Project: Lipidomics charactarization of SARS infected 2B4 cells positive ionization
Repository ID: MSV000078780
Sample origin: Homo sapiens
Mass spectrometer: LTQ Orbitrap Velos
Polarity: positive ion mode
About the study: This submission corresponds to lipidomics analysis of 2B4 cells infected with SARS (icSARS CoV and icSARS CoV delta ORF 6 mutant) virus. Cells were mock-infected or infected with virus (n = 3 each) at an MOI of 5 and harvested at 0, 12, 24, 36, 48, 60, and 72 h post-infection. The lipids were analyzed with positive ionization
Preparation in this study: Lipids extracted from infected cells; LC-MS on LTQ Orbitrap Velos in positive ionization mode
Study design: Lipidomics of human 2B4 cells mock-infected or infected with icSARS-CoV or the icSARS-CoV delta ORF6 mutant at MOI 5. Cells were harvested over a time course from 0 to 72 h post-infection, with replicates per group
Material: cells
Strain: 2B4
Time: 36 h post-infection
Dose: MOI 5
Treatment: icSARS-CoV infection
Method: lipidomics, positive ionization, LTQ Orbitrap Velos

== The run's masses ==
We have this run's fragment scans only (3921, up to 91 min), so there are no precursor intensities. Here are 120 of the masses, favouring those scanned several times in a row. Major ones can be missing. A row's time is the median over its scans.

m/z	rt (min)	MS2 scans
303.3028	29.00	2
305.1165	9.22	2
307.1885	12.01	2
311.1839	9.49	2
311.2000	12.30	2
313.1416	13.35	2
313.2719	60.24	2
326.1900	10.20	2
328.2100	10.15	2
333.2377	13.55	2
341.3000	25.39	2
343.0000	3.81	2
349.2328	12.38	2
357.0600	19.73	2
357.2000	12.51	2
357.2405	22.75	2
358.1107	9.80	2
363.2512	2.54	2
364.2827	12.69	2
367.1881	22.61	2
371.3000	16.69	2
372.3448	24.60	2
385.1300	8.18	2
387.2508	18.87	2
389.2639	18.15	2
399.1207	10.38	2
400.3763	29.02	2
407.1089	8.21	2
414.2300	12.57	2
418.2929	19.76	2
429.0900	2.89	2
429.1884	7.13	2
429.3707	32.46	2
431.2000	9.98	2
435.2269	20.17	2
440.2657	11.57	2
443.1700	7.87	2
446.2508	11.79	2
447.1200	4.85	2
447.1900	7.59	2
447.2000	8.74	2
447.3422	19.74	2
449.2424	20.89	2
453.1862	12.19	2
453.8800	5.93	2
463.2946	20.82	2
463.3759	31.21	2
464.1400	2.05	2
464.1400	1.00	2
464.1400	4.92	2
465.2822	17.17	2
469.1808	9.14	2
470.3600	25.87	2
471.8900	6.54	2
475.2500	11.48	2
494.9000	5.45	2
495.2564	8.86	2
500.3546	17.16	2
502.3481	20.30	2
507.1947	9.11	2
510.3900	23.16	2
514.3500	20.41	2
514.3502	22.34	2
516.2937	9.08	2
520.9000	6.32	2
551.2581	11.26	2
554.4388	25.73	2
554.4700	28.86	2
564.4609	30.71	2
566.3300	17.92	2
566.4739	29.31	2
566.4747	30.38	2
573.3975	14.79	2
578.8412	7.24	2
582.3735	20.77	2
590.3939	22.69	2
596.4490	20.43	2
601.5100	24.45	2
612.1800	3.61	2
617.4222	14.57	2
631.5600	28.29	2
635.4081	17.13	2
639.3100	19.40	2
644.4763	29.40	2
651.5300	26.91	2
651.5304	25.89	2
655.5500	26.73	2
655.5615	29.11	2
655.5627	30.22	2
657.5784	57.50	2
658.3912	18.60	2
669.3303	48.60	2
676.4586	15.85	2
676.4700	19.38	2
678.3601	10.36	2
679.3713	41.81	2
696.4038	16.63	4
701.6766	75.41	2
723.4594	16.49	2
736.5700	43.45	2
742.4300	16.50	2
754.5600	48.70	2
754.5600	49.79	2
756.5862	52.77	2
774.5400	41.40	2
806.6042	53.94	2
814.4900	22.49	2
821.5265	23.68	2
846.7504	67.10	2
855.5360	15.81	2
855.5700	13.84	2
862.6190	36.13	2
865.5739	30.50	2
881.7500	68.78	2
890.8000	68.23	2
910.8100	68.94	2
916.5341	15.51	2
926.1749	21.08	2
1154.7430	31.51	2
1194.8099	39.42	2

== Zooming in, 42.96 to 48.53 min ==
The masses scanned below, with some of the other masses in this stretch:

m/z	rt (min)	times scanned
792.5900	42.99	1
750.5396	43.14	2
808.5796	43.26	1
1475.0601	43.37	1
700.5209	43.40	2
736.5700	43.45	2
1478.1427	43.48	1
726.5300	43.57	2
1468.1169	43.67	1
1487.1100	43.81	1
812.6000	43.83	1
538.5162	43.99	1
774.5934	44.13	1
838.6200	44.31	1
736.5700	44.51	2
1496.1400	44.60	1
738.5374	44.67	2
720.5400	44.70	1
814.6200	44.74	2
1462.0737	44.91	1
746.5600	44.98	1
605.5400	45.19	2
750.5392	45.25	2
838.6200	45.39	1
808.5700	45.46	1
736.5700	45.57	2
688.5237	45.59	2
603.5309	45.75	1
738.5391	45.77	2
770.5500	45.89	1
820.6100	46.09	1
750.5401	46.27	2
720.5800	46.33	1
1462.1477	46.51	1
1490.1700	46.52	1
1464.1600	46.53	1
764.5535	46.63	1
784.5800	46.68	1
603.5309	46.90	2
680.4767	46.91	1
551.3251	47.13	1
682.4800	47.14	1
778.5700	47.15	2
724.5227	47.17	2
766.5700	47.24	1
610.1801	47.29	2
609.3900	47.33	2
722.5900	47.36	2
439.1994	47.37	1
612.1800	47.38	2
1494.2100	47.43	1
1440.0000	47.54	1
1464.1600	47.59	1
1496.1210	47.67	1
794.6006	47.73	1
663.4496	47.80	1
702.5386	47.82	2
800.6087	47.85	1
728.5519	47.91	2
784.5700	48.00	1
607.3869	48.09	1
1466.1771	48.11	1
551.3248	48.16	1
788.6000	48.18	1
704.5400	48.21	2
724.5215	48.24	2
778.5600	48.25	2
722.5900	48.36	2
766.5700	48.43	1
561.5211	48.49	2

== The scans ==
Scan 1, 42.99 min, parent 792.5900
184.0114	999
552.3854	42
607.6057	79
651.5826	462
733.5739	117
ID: Tentative composition C46H83NO7P+. This scan alone may not settle the call.

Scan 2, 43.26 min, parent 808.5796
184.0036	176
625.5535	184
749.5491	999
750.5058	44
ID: Tentative composition C44H84NNaO8P+. This scan alone may not settle the call.

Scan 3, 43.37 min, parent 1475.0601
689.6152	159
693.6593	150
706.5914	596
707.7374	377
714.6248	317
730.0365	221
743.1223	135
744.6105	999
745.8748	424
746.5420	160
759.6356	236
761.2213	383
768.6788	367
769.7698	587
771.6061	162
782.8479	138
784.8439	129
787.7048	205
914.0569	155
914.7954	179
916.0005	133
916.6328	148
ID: Tentative composition C81H154NO17P2+. Some main peaks are unassigned, so the spectrum may be mixed.

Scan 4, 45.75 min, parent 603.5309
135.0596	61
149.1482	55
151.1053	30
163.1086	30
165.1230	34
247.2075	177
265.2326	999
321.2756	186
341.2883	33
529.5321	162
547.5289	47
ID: Losses from the precursor: C2H2O3 to 529.5321. Tentative composition C39H71O4+. This scan alone may not settle the call.

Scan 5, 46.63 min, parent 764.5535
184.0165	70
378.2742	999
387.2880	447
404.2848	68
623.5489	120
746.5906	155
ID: Fragments: 623.5489 C39H76O3P+, 387.2880 C25H39O3+, 378.2742 C19H41NO4P+. Ion formula C44H79NO7P+; adduct and structure open. Likely class: Glycerophospholipids.

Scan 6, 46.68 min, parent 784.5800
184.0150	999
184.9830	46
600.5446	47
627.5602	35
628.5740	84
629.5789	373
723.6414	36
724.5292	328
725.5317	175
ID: Fragments: 628.5740 C38H79NO3P+, 600.5446 C36H75NO3P+, 184.9830 C3H6O7P+, 184.0150 C7H7NO3P+. Tentative composition C44H83NO8P+.

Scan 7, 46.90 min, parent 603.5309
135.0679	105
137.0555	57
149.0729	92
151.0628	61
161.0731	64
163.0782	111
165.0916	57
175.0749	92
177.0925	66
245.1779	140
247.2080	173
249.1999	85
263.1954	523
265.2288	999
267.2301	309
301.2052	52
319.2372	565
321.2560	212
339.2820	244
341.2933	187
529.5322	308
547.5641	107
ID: Losses from the precursor: C2H2O3 to 529.5322. Assigned ions: 529.5322 C37H69O+, 321.2560 C24H33+, 267.2301 C17H31O2+, 175.0749 C11H11O2+. Tentative composition C39H71O4+.

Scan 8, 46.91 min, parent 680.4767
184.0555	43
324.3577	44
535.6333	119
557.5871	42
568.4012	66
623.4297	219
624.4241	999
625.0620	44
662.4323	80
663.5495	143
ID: Tentative composition C42H67NO4P+. This ion alone may not settle the call.

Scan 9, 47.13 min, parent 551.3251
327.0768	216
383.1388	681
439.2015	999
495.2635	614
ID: Losses from the precursor: C4H8 to 495.2635. Fragment formulas: 495.2635 C30H40O4P+, 439.2015 C26H32O4P+, 383.1388 C22H24O4P+, 327.0768 C18H16O4P+. Tentatively bis(2,4-ditert-butylphenyl) phenyl phosphate, CC(C)(C)c1ccc(OP(=O)(Oc2ccccc2)Oc2ccc(C(C)(C)C)cc2C(C)(C)C)c(C(C)(C)C)c1 or a related isomer (C34H47O4P, [M+H]+). Likely class: Organic phosphoric acids and derivatives.
Possible structures for C34H47O4P [M+H]+ (probability): 34% bis(2,4-ditert-butylphenyl) phenyl phosphate, CC(C)(C)c1ccc(OP(=O)(Oc2ccccc2)Oc2ccc(C(C)(C)C)cc2C(C)(C)C)c(C(C)(C)C)c1; 66% something else

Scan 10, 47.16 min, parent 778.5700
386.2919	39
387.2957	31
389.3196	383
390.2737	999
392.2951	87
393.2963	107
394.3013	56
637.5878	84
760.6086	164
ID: Ion formula C45H81NO7P+; adduct and structure open. Likely class: Glycerophospholipids. This scan alone may not settle the call.

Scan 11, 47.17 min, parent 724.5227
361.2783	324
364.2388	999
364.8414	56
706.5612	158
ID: Tentative composition C41H75NO7P+. Likely class: Glycerophospholipids. This scan alone may not settle the call.

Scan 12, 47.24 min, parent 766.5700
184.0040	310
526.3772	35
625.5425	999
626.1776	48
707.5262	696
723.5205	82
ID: Tentative composition C44H81NO7P+.

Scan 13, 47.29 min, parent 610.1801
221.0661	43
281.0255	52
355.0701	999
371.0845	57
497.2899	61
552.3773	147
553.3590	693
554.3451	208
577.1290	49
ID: Likely siloxane background ion. This scan alone may not settle the call.

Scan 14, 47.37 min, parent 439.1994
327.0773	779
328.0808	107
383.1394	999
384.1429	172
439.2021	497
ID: Peaks explained: 383.1394 C22H24O4P+, 327.0773 C18H16O4P+. Ion C26H32O4P+, likely [M+H]+ of C26H31O4P; structure open.

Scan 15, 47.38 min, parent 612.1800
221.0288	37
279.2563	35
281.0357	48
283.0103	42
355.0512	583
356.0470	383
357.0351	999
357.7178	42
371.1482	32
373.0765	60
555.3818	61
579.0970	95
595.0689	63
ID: Likely siloxane background ion. This scan alone may not settle the call.

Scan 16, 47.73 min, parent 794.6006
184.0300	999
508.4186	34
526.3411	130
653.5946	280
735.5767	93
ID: Tentative composition C46H85NO7P+. Likely class: Glycerophospholipids.

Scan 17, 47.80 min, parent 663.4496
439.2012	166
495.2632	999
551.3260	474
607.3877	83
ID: Assigned ions: 551.3260 C34H48O4P+, 495.2632 C30H40O4P+. [M+H]+ of C42H63O4P; probably Tris(2,4-di-tert-butylphenyl)phosphate, CC(C)(C)c1ccc(OP(=O)(Oc2ccc(C(C)(C)C)cc2C(C)(C)C)Oc2ccc(C(C)(C)C)cc2C(C)(C)C)c(C(C)(C)C)c1 or a near isomer. Likely class: Organic phosphoric acids and derivatives.
Possible structures for C42H63O4P [M+H]+ (probability): 40% Tris(2,4-di-tert-butylphenyl)phosphate, CC(C)(C)c1ccc(OP(=O)(Oc2ccc(C(C)(C)C)cc2C(C)(C)C)Oc2ccc(C(C)(C)C)cc2C(C)(C)C)c(C(C)(C)C)c1; 4% tris(3,5-ditert-butylphenyl) phosphate, CC(C)(C)c1cc(OP(=O)(Oc2cc(C(C)(C)C)cc(C(C)(C)C)c2)Oc2cc(C(C)(C)C)cc(C(C)(C)C)c2)cc(C(C)(C)C)c1; 56% something else

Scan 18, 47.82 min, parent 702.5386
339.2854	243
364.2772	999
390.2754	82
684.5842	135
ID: Tentative composition C39H77NO7P+. This scan alone may not settle the call.

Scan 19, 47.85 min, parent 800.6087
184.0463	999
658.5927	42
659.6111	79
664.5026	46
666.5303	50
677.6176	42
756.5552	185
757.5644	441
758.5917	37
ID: Tentative composition C45H87NO8P+. This scan alone may not settle the call.

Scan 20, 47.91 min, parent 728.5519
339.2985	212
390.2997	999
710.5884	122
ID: Tentative composition C41H79NO7P+. Likely class: Glycerophospholipids. This scan alone may not settle the call.

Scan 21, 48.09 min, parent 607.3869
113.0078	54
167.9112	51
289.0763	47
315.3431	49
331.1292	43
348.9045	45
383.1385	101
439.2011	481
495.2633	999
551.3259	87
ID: Fragments: 495.2633 C30H40O4P+, 439.2011 C26H32O4P+. Ion C38H56O4P+, likely [M+H]+ of C38H55O4P; structure open. Likely class: Organic phosphoric acids and derivatives.
Possible structures for C38H55O4P [M+H]+ (probability): 16% CC(C)(C)c1ccc(OP(=O)(Oc2ccc(C(C)(C)C)cc2C(C)(C)C)Oc2ccc(C(C)(C)C)cc2C(C)(C)C)cc1 (in silico); 4% (2-tert-butylphenyl) bis(2,4-ditert-butylphenyl) phosphate, CC(C)(C)c1ccc(OP(=O)(Oc2ccccc2C(C)(C)C)Oc2ccc(C(C)(C)C)cc2C(C)(C)C)c(C(C)(C)C)c1; 80% something else

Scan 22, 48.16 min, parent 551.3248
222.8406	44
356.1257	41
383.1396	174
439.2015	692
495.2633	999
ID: Losses from the precursor: C4H8 to 495.2633. Peaks explained: 495.2633 C30H40O4P+, 439.2015 C26H32O4P+, 383.1396 C22H24O4P+. Tentatively bis(2,4-ditert-butylphenyl) phenyl phosphate, CC(C)(C)c1ccc(OP(=O)(Oc2ccccc2)Oc2ccc(C(C)(C)C)cc2C(C)(C)C)c(C(C)(C)C)c1 or a related isomer (C34H47O4P, [M+H]+). Likely class: Organic phosphoric acids and derivatives.
Possible structures for C34H47O4P [M+H]+ (probability): 33% bis(2,4-ditert-butylphenyl) phenyl phosphate, CC(C)(C)c1ccc(OP(=O)(Oc2ccccc2)Oc2ccc(C(C)(C)C)cc2C(C)(C)C)c(C(C)(C)C)c1; 67% something else

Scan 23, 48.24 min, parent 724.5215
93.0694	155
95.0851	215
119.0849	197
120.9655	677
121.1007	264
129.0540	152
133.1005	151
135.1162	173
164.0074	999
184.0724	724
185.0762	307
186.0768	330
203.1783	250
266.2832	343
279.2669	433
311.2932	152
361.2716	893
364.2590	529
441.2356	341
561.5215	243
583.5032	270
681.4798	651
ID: Losses from the precursor: C2H8NO4P to 583.5032. Fragment formulas: 681.4798 C39H70O7P+, 364.2590 C18H39NO4P+, 361.2716 C23H37O3+, 184.0724 C5H15NO4P+. Tentative composition C41H75NO7P+. Likely class: Glycerophospholipids.

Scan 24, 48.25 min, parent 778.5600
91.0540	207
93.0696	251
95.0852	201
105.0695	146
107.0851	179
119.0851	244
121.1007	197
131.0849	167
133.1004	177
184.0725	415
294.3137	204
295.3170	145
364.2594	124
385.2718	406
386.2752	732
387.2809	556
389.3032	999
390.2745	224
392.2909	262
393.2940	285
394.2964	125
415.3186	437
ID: Tentative composition C45H79NO7P+. What was isolated is the M+2 isotope of that ion.

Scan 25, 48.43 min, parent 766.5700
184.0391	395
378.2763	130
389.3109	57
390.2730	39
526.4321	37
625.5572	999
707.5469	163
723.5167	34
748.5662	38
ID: Tentative composition C44H81NO7P+. This scan alone may not settle the call.

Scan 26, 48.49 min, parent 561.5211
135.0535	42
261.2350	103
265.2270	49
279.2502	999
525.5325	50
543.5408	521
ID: Tentative composition C37H69O3+. This scan alone may not settle the call. Some main peaks are unassigned, so the spectrum may be mixed.

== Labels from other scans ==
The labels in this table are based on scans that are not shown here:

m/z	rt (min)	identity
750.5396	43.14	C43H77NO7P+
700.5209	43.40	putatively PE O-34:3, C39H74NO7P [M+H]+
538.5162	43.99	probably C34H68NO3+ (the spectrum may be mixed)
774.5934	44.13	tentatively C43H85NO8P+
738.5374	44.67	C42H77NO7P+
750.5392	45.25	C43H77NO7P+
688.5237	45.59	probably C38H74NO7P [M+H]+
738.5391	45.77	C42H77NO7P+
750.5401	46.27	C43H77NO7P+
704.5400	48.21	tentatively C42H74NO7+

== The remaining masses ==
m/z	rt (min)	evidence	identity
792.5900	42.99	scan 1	tentatively C46H83NO7P+
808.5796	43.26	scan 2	tentatively C44H84NNaO8P+
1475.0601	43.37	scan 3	tentatively C81H154NO17P2+ (the spectrum may be mixed)
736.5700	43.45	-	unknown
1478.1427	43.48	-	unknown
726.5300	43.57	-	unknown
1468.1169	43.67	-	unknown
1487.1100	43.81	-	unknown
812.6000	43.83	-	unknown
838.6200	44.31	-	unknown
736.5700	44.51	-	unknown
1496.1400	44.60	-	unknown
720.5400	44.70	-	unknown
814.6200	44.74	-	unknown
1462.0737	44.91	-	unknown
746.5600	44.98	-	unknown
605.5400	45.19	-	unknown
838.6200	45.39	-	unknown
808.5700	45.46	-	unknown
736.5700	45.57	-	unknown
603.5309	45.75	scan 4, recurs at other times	tentatively C39H71O4+ (perhaps background, or a peak's tail)
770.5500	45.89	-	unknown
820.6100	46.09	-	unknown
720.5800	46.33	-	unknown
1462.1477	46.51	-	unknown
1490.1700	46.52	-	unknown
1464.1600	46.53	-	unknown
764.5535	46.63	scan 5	C44H79NO7P+
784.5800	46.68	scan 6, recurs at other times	tentatively C44H83NO8P+ (perhaps background, or a peak's tail)
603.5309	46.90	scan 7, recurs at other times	tentatively C39H71O4+ (perhaps background, or a peak's tail)
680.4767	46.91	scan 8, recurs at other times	tentatively C42H67NO4P+ (perhaps background, or a peak's tail)
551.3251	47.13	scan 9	tentatively bis(2,4-ditert-butylphenyl) phenyl phosphate or an isomer, C34H47O4P [M+H]+, usually a lab contaminant
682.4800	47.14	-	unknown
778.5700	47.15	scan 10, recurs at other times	probably C45H81NO7P+ (perhaps background, or a peak's tail)
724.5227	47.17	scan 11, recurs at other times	tentatively C41H75NO7P+ (perhaps background, or a peak's tail)
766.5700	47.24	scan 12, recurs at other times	tentatively C44H81NO7P+ (perhaps background, or a peak's tail)
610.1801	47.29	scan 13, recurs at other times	probably a siloxane background ion (perhaps background, or a peak's tail)
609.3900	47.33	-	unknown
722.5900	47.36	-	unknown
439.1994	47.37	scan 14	probably C26H31O4P [M+H]+
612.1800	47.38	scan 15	probably a siloxane background ion
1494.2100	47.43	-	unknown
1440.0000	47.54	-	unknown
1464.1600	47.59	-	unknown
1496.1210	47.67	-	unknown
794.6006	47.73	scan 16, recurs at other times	tentatively C46H85NO7P+ (perhaps background, or a peak's tail)
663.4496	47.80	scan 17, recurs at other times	likely Tris(2,4-di-tert-butylphenyl)phosphate or an isomer, C42H63O4P [M+H]+, usually a lab contaminant (perhaps background, or a peak's tail)
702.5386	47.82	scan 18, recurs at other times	tentatively C39H77NO7P+ (perhaps background, or a peak's tail)
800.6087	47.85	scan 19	tentatively C45H87NO8P+
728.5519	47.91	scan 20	tentatively C41H79NO7P+
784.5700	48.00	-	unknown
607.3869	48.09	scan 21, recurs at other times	probably C38H55O4P [M+H]+ (perhaps background, or a peak's tail)
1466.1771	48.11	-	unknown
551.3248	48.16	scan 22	tentatively bis(2,4-ditert-butylphenyl) phenyl phosphate or an isomer, C34H47O4P [M+H]+, usually a lab contaminant
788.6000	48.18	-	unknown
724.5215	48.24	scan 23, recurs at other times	tentatively C41H75NO7P+ (perhaps background, or a peak's tail)
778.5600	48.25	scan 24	perhaps an isotope peak of C45H79NO7P+
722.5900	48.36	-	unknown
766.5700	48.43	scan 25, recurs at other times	tentatively C44H81NO7P+ (perhaps background, or a peak's tail)
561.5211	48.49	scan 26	tentatively C37H69O3+ (the spectrum may be mixed)